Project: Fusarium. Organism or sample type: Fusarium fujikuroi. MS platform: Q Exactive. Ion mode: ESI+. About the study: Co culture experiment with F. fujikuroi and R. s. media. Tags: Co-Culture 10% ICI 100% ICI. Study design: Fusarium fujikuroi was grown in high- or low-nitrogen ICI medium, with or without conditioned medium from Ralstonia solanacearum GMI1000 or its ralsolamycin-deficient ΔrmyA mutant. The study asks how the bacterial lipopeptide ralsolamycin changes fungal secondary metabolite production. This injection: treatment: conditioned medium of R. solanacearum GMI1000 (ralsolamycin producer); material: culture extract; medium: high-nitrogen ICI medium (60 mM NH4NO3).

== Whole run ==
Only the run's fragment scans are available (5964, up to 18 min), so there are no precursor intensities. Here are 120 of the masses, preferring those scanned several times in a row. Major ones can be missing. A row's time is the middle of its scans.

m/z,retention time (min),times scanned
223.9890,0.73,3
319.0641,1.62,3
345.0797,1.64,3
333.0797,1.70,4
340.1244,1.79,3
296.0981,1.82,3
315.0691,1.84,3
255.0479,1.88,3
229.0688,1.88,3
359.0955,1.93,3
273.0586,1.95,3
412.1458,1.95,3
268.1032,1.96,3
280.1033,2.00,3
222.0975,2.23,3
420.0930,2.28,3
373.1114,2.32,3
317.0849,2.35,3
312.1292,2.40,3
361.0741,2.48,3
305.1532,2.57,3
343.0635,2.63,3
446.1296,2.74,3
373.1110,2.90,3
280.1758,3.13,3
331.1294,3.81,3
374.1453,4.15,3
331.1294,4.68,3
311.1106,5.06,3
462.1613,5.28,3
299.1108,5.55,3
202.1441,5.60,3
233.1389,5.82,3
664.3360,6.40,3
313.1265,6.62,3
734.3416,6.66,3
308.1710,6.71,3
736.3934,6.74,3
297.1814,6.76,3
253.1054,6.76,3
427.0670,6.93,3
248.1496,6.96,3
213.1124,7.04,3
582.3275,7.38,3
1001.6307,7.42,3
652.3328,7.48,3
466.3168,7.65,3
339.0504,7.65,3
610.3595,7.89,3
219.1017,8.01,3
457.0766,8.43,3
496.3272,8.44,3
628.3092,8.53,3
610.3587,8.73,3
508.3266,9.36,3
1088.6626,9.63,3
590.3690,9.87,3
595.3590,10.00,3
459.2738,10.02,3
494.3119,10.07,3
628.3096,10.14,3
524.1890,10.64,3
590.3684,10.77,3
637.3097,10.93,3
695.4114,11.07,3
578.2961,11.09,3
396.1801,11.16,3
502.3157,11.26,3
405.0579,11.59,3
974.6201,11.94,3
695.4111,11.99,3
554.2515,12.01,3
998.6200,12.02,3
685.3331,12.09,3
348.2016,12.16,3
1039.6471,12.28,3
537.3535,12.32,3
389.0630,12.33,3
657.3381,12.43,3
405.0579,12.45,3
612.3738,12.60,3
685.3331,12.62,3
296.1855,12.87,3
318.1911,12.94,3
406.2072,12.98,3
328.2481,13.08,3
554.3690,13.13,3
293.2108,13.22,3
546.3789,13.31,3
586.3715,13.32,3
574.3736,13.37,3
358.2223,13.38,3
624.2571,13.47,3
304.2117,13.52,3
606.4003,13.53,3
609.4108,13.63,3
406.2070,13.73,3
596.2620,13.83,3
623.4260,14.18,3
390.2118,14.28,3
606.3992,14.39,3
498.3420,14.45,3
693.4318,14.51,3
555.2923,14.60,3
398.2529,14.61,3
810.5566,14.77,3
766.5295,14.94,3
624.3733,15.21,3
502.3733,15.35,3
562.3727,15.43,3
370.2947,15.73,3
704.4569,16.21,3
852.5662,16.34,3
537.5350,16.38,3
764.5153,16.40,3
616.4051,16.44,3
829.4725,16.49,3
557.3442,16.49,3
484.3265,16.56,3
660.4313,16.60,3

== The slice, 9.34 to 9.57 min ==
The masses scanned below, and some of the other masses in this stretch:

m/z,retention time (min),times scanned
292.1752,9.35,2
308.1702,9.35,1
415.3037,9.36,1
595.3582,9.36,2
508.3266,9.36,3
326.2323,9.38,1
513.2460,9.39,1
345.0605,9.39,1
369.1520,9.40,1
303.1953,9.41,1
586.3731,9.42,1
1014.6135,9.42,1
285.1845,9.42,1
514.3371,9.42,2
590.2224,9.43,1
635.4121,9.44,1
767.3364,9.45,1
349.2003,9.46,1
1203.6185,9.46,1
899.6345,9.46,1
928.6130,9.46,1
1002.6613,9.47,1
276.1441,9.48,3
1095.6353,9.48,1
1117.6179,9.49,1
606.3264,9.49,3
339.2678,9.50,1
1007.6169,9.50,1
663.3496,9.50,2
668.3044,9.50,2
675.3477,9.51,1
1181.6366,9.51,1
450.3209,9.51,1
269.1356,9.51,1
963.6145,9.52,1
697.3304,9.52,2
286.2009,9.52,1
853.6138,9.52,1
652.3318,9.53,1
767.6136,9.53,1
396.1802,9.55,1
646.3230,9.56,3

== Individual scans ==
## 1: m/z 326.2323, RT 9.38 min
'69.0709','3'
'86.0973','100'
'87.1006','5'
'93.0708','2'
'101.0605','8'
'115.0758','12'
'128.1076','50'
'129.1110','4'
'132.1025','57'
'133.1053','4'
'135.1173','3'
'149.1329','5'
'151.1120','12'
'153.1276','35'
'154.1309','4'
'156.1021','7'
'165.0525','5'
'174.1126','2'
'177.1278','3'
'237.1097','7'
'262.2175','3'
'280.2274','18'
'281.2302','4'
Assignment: Likely N-<9,10-dihydrojasmonoyl>-(S)-isoleucine, CCCCCC1C(=O)CCC1CC(=O)NC(C(=O)O)C(C)CC or a close isomer (C18H31NO4, [M+H]+). Likely class: Carboxylic acids and derivatives.
Peak assignments: 86.0973 C5H12N+ | 101.0605 C5H9O2+ | 115.0758 C6H11O2+ | 128.1076 C7H14NO+ | 132.1025 C6H14NO2+ | 149.1329 C11H17+ | 151.1120 C10H15O+ | 153.1276 C10H17O+ | 156.1021 C8H14NO2+ | 280.2274 C17H30NO2+

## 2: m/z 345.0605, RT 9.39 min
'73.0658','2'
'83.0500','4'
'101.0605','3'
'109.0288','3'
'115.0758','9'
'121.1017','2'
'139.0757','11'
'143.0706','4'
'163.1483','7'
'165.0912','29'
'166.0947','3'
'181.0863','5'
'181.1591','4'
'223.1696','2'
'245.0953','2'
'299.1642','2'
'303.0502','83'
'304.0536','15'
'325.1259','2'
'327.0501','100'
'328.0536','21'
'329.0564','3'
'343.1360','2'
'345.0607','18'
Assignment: The ion is C17H13O8+.
Peak assignments: 303.0502 C15H11O7+ | 327.0501 C17H11O7+ | 345.0607 precursor

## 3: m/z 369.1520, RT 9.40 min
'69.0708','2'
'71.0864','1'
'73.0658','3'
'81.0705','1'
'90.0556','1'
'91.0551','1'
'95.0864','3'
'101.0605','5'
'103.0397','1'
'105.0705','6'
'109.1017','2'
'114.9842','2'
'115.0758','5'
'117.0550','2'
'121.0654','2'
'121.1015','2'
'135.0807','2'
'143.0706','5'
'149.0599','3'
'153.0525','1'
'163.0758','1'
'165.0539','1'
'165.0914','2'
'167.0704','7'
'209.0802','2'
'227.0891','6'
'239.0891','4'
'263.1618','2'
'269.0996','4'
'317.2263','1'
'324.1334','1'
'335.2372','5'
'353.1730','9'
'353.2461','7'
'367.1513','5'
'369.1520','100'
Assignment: Best ion formula, uncertain: C16H26NaO8+.
Peak assignments: 69.0708 C5H9+ | 71.0864 C5H11+ | 73.0658 C4H9O+ | 81.0705 C6H9+ | 91.0551 C7H7+ | 95.0864 C7H11+ | 101.0605 C5H9O2+ | 103.0397 C4H7O3+ | 105.0705 C8H9+ | 109.1017 C8H13+ | 115.0758 C6H11O2+ | 117.0550 C5H9O3+ | 121.0654 C8H9O+ | 121.1015 C9H13+ | 135.0807 C9H11O+ | 149.0599 C9H9O2+ | 153.0525 C6H10NaO3+ | 163.0758 C10H11O2+ | 165.0914 C10H13O2+ | 167.0704 C9H11O3+ | 227.0891 C9H16NaO5+ | 239.0891 C10H16NaO5+ | 263.1618 C14H24NaO3+ | 269.0996 C11H18NaO6+ | 369.1520 precursor

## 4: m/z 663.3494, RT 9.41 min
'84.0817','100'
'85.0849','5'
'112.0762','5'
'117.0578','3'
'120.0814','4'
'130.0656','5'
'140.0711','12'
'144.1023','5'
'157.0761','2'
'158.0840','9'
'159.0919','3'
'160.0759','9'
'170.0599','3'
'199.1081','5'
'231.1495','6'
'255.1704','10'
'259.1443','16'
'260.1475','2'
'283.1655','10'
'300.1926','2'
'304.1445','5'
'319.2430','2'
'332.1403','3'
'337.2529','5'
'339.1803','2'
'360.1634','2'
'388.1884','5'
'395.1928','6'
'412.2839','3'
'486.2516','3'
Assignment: Best ion formula, uncertain: C35H47N6O7+.
Peak assignments: 84.0817 C5H10N+ | 112.0762 C6H10NO+ | 130.0656 C9H8N+ | 140.0711 C7H10NO2+ | 144.1023 C7H14NO2+ | 160.0759 C10H10NO+ | 199.1081 C9H15N2O3+ | 231.1495 C14H19N2O+ | 255.1704 C13H23N2O3+ | 259.1443 C15H19N2O2+ | 283.1655 C14H23N2O4+ | 337.2529 C24H33O+ | 388.1884 C20H26N3O5+ | 395.1928 C18H27N4O6+

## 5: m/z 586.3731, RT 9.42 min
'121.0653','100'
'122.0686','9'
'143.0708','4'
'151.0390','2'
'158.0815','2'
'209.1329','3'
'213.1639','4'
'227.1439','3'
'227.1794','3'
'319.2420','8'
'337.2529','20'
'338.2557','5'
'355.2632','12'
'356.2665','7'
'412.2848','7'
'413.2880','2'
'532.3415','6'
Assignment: Best ion formula, uncertain: C34H52NO7+.
Peak assignments: 121.0653 C8H9O+ | 319.2420 C24H31+ | 337.2529 C24H33O+ | 355.2632 C24H35O2+ | 412.2848 C26H38NO3+

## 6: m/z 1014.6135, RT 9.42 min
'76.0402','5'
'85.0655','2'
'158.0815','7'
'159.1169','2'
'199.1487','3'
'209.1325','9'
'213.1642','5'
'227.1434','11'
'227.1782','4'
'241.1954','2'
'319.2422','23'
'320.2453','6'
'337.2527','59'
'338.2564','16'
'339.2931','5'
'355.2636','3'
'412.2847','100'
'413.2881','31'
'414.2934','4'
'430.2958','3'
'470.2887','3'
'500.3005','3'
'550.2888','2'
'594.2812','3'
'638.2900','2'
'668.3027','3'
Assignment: Fragments with one fitting formula: 158.0815 C7H12NO3+, 76.0402 C2H6NO2+. No formula scored well. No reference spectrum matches.

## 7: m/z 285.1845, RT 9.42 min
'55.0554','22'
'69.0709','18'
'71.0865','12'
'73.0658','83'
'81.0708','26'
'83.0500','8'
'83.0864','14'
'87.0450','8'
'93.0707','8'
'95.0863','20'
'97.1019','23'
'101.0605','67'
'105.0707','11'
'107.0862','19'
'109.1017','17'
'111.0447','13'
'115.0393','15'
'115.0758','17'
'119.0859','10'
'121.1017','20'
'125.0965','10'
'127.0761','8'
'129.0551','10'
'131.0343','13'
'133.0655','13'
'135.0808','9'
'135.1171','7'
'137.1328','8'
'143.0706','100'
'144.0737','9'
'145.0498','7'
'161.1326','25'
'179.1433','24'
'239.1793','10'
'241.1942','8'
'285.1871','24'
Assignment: The ion is C19H25O2+.
Peak assignments: 55.0554 C4H7+ | 69.0709 C5H9+ | 71.0865 C5H11+ | 73.0658 C4H9O+ | 81.0708 C6H9+ | 83.0500 C5H7O+ | 83.0864 C6H11+ | 87.0450 C4H7O2+ | 93.0707 C7H9+ | 95.0863 C7H11+ | 97.1019 C7H13+ | 101.0605 C5H9O2+ | 105.0707 C8H9+ | 107.0862 C8H11+ | 109.1017 C8H13+ | 111.0447 C6H7O2+ | 115.0758 C6H11O2+ | 119.0859 C9H11+ | 121.1017 C9H13+ | 125.0965 C8H13O+ | 127.0761 C7H11O2+ | 133.0655 C9H9O+ | 135.0808 C9H11O+ | 135.1171 C10H15+ | 137.1328 C10H17+ | 161.1326 C12H17+ | 179.1433 C12H19O+ | 239.1793 C18H23+ | 285.1871 precursor

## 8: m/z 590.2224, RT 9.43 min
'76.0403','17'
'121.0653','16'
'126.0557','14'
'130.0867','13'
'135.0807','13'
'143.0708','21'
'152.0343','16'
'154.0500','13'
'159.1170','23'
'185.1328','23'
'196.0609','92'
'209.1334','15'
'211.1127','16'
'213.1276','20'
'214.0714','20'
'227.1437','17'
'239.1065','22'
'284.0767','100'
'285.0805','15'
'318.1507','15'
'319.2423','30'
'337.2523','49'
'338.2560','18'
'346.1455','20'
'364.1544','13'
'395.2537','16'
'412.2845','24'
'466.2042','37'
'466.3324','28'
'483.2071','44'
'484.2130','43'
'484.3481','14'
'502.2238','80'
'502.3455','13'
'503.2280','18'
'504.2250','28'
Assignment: Best ion formula, uncertain: C29H36NO12+.
Peak assignments: 76.0403 C2H6NO2+ | 121.0653 C8H9O+ | 126.0557 C6H8NO2+ | 130.0867 C6H12NO2+ | 135.0807 C9H11O+ | 152.0343 C7H6NO3+ | 154.0500 C7H8NO3+ | 159.1170 C12H15+ | 185.1328 C14H17+ | 196.0609 C9H10NO4+ | 209.1334 C16H17+ | 211.1127 C15H15O+ | 213.1276 C15H17O+ | 214.0714 C9H12NO5+ | 227.1437 C16H19O+ | 239.1065 C16H15O2+ | 284.0767 C12H14NO7+ | 318.1507 C21H20NO2+ | 319.2423 C24H31+ | 337.2523 C24H33O+ | 346.1455 C22H20NO3+ | 364.1544 C22H22NO4+ | 484.2130 C27H32O8+• | 504.2250 C26H34NO9+

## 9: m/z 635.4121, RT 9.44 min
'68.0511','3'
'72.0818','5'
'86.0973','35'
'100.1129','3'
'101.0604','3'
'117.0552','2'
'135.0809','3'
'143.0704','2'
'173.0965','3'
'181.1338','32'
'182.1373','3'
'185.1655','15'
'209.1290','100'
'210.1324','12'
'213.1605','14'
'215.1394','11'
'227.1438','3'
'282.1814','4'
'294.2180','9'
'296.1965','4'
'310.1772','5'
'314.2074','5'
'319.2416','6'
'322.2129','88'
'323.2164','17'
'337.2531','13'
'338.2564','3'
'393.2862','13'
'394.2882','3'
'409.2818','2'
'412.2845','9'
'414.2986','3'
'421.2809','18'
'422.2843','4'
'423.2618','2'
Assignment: Likely formula C32H54N6O7 ([M+H]+, ion C32H55N6O7+). Likely class: Carboxylic acids and derivatives.
Peak assignments: 72.0818 C4H10N+ | 86.0973 C5H12N+ | 181.1338 C10H17N2O+ | 185.1655 C10H21N2O+ | 209.1290 C11H17N2O2+ | 213.1605 C11H21N2O2+ | 215.1394 C10H19N2O3+ | 294.2180 C16H28N3O2+ | 310.1772 C15H24N3O4+ | 322.2129 C17H28N3O3+ | 337.2531 C24H33O+ | 421.2809 C22H37N4O4+

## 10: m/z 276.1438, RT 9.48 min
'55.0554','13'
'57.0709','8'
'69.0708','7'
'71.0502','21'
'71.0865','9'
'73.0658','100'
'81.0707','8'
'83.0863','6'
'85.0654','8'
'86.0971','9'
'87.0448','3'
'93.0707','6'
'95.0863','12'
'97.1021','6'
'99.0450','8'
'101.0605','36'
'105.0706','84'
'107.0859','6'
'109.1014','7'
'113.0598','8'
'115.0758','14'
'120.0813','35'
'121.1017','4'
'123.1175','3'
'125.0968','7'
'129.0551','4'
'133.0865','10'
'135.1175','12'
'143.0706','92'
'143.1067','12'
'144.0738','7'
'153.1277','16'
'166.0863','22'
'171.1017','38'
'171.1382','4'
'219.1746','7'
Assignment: Best ion formula, uncertain: C12H22NO6+.
Peak assignments: 55.0554 C4H7+ | 57.0709 C4H9+ | 69.0708 C5H9+ | 71.0502 C4H7O+ | 71.0865 C5H11+ | 73.0658 C4H9O+ | 81.0707 C6H9+ | 83.0863 C6H11+ | 85.0654 C5H9O+ | 93.0707 C7H9+ | 95.0863 C7H11+ | 97.1021 C7H13+ | 99.0450 C5H7O2+ | 101.0605 C5H9O2+ | 105.0706 C8H9+ | 107.0859 C8H11+ | 109.1014 C8H13+ | 113.0598 C6H9O2+ | 115.0758 C6H11O2+ | 125.0968 C8H13O+ | 133.0865 C6H13O3+ | 135.1175 C10H15+ | 143.1067 C8H15O2+ | 153.1277 C10H17O+ | 166.0863 C9H12NO2+ | 171.1017 C9H15O3+

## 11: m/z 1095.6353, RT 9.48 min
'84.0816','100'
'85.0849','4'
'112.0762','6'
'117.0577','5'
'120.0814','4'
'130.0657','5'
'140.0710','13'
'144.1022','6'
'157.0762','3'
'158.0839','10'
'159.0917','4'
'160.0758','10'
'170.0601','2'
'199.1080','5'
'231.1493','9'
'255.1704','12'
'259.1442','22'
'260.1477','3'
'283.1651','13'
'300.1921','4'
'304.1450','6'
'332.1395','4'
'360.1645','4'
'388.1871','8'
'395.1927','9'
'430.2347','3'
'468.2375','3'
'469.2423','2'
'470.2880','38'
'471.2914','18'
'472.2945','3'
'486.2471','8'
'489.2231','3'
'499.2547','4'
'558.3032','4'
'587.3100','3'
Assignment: Fragments with one fitting formula: 144.1022 C7H14NO2+, 140.0710 C7H10NO2+, 112.0762 C6H10NO+, 84.0816 C5H10N+. Often a marker: 84.0816 (lysine or pipecolate immonium); isomers are possible. No formula scored well. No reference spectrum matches.

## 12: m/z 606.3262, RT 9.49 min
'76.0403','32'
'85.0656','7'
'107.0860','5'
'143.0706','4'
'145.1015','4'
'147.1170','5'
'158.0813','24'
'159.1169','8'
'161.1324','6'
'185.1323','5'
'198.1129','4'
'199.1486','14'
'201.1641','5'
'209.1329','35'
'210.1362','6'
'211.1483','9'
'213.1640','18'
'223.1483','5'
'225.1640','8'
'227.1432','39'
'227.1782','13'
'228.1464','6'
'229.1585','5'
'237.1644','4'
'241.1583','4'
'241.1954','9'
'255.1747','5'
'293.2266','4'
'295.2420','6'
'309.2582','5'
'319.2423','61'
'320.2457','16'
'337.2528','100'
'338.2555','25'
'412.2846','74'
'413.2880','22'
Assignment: Best ion formula, uncertain: C32H48NO10+.
Peak assignments: 76.0403 C2H6NO2+ | 85.0656 C5H9O+ | 107.0860 C8H11+ | 145.1015 C11H13+ | 147.1170 C11H15+ | 158.0813 C7H12NO3+ | 159.1169 C12H15+ | 161.1324 C12H17+ | 185.1323 C14H17+ | 199.1486 C15H19+ | 201.1641 C15H21+ | 209.1329 C16H17+ | 211.1483 C16H19+ | 213.1640 C16H21+ | 223.1483 C17H19+ | 225.1640 C17H21+ | 227.1432 C16H19O+ | 229.1585 C16H21O+ | 237.1644 C18H21+ | 241.1954 C18H25+ | 255.1747 C18H23O+ | 293.2266 C22H29+ | 295.2420 C22H31+ | 309.2582 C23H33+ | 319.2423 C24H31+ | 337.2528 C24H33O+ | 412.2846 C26H38NO3+

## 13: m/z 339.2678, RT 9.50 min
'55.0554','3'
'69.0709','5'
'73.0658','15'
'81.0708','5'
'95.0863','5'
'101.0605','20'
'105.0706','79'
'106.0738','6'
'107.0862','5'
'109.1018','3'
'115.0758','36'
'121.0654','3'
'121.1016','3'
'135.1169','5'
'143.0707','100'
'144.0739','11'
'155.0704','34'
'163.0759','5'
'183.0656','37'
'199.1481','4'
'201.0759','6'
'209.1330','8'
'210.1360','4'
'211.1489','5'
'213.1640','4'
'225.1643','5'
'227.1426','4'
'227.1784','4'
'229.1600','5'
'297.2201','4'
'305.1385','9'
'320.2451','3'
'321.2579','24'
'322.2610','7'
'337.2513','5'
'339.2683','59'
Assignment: The ion is C24H35O+. May be an in-source fragment. Some main peaks are unassigned, so the spectrum may be mixed.

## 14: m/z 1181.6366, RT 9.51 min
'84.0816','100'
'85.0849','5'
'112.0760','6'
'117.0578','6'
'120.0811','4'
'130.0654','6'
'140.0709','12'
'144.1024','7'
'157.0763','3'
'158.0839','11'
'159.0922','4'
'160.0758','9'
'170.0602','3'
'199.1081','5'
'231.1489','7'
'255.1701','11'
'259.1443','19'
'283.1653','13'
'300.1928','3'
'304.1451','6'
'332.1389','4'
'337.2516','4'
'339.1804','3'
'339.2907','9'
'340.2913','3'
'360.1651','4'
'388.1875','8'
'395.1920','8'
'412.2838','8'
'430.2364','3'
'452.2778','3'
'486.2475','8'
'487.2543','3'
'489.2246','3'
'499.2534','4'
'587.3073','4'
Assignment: Fragments with one fitting formula: 144.1024 C7H14NO2+, 140.0709 C7H10NO2+, 130.0654 C9H8N+, 112.0760 C6H10NO+, 84.0816 C5H10N+. Often a marker: 84.0816 (lysine or pipecolate immonium); isomers are possible. No formula scored well. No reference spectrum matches.

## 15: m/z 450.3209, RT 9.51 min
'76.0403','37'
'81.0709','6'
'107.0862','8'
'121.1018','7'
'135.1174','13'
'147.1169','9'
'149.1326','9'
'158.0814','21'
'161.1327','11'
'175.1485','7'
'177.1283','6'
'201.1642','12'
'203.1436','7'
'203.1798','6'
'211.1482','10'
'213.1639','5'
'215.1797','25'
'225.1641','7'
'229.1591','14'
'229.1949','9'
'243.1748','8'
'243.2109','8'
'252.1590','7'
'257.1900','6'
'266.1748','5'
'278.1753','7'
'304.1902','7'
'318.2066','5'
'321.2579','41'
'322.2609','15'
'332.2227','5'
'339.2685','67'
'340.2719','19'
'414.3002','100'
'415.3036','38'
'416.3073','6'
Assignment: The ion is C26H44NO5+. Likely class: Steroids and steroid derivatives. May be an in-source fragment.
Peak assignments: 76.0403 C2H6NO2+ | 81.0709 C6H9+ | 107.0862 C8H11+ | 121.1018 C9H13+ | 135.1174 C10H15+ | 147.1169 C11H15+ | 149.1326 C11H17+ | 158.0814 C7H12NO3+ | 161.1327 C12H17+ | 175.1485 C13H19+ | 177.1283 C12H17O+ | 201.1642 C15H21+ | 203.1436 C14H19O+ | 203.1798 C15H23+ | 211.1482 C16H19+ | 213.1639 C16H21+ | 215.1797 C16H23+ | 225.1641 C17H21+ | 229.1591 C16H21O+ | 229.1949 C17H25+ | 243.1748 C17H23O+ | 243.2109 C18H27+ | 257.1900 C18H25O+ | 278.1753 C16H24NO3+ | 318.2066 C19H28NO3+ | 321.2579 C24H33+ | 332.2227 C20H30NO3+ | 339.2685 C24H35O+ | 414.3002 C26H40NO3+

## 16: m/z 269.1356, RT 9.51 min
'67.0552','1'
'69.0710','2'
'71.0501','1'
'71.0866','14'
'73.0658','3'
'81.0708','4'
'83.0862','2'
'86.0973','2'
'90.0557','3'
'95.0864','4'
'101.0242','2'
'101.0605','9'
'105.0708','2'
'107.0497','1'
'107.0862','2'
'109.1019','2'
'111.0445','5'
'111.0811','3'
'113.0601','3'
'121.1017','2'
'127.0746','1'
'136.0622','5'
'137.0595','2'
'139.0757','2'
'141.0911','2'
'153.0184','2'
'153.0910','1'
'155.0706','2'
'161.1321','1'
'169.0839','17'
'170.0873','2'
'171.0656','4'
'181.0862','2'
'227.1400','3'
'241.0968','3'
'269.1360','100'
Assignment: Fragments with one fitting formula: 136.0622 C5H6N5+, 113.0601 C6H9O2+, 111.0811 C7H11O+, 109.1019 C8H13+, 107.0862 C8H11+, 105.0708 C8H9+, 101.0605 C5H9O2+, 101.0242 C4H5O3+, 95.0864 C7H11+, 90.0557 C3H8NO2+, 83.0862 C6H11+, 81.0708 C6H9+, 67.0552 C5H7+. Often a marker: 136.0622 (protonated adenine); isomers are possible. No formula scored well. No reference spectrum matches.

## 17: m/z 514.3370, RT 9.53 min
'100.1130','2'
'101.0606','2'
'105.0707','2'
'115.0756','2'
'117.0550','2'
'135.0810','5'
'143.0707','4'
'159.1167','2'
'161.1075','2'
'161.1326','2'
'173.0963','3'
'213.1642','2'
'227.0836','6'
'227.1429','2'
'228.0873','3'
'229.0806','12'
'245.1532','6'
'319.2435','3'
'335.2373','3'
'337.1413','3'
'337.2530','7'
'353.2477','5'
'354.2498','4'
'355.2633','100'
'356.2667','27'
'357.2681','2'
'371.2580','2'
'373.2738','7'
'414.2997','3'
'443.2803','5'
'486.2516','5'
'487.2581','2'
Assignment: Likely formula C27H44O8 ([M+NH4]+, ion C27H48NO8+). Likely class: Steroids and steroid derivatives.
Possible structures for C27H44O8 [M+NH4]+ (probability): CC(CCC(=O)OC(=O)C(O)CO)C1CCC2C3C(O)CC4CC(O)CCC4(C)C3CC(O)C12C (8%) | CC(CCC(=O)O)C1CCC2C3C(O)CC4CC(OC(=O)OCCO)CCC4(C)C3CC(O)C12C (in silico) (4%) | none of these (88%)
Peak assignments: 135.0810 C9H11O+ | 337.2530 C24H33O+ | 353.2477 C24H33O2+ | 354.2498 C16H36NO7+ | 355.2633 C24H35O2+ | 373.2738 C24H37O3+ | 443.2803 C27H39O5+

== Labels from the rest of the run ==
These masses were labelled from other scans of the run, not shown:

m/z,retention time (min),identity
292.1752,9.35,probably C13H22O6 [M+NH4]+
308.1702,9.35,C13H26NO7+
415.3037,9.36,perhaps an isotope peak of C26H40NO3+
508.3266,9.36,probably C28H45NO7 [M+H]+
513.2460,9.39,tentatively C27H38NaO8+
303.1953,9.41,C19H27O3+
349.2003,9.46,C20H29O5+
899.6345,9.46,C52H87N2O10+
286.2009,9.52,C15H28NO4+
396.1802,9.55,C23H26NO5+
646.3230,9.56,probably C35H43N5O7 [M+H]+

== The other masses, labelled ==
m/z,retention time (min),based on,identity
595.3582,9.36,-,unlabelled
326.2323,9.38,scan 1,"likely N-<9,10-dihydrojasmonoyl>-(S)-isoleucine or an isomer, C18H31NO4 [M+H]+"
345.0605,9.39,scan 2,C17H13O8+
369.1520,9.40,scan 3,tentatively C16H26NaO8+
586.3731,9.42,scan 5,tentatively C34H52NO7+
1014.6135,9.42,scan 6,unlabelled
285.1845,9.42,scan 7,C19H25O2+
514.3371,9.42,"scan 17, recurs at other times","probably C27H44O8 [M+NH4]+ (perhaps background, or a peak's tail)"
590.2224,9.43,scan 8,tentatively C29H36NO12+
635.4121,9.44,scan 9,probably C32H54N6O7 [M+H]+
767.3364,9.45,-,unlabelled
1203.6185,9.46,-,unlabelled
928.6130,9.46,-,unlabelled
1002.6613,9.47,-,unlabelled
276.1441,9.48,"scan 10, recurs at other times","tentatively C12H22NO6+ (perhaps background, or a peak's tail)"
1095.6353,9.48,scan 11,unlabelled
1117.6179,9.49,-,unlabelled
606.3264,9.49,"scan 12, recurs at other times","tentatively C32H48NO10+ (perhaps background, or a peak's tail)"
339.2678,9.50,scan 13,probably C24H35O+ (the spectrum may be mixed)
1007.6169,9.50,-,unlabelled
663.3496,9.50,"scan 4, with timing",probably [M+NH4]+ of the molecule that gives 646.3230 (C35H43N5O7)
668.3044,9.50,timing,probably [M+Na]+ of the molecule that gives 646.3230 (C35H43N5O7)
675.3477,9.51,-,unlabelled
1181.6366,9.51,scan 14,unlabelled
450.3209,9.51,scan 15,C26H44NO5+
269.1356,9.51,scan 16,unlabelled
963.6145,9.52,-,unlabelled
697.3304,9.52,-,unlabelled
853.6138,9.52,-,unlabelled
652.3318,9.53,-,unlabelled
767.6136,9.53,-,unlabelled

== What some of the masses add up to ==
- At 9.56 min, 3 masses probably come from one molecule, C35H43N5O7: 646.3230 [M+H]+, 668.3044 [M+Na]+ and 663.3496 [M+NH4]+.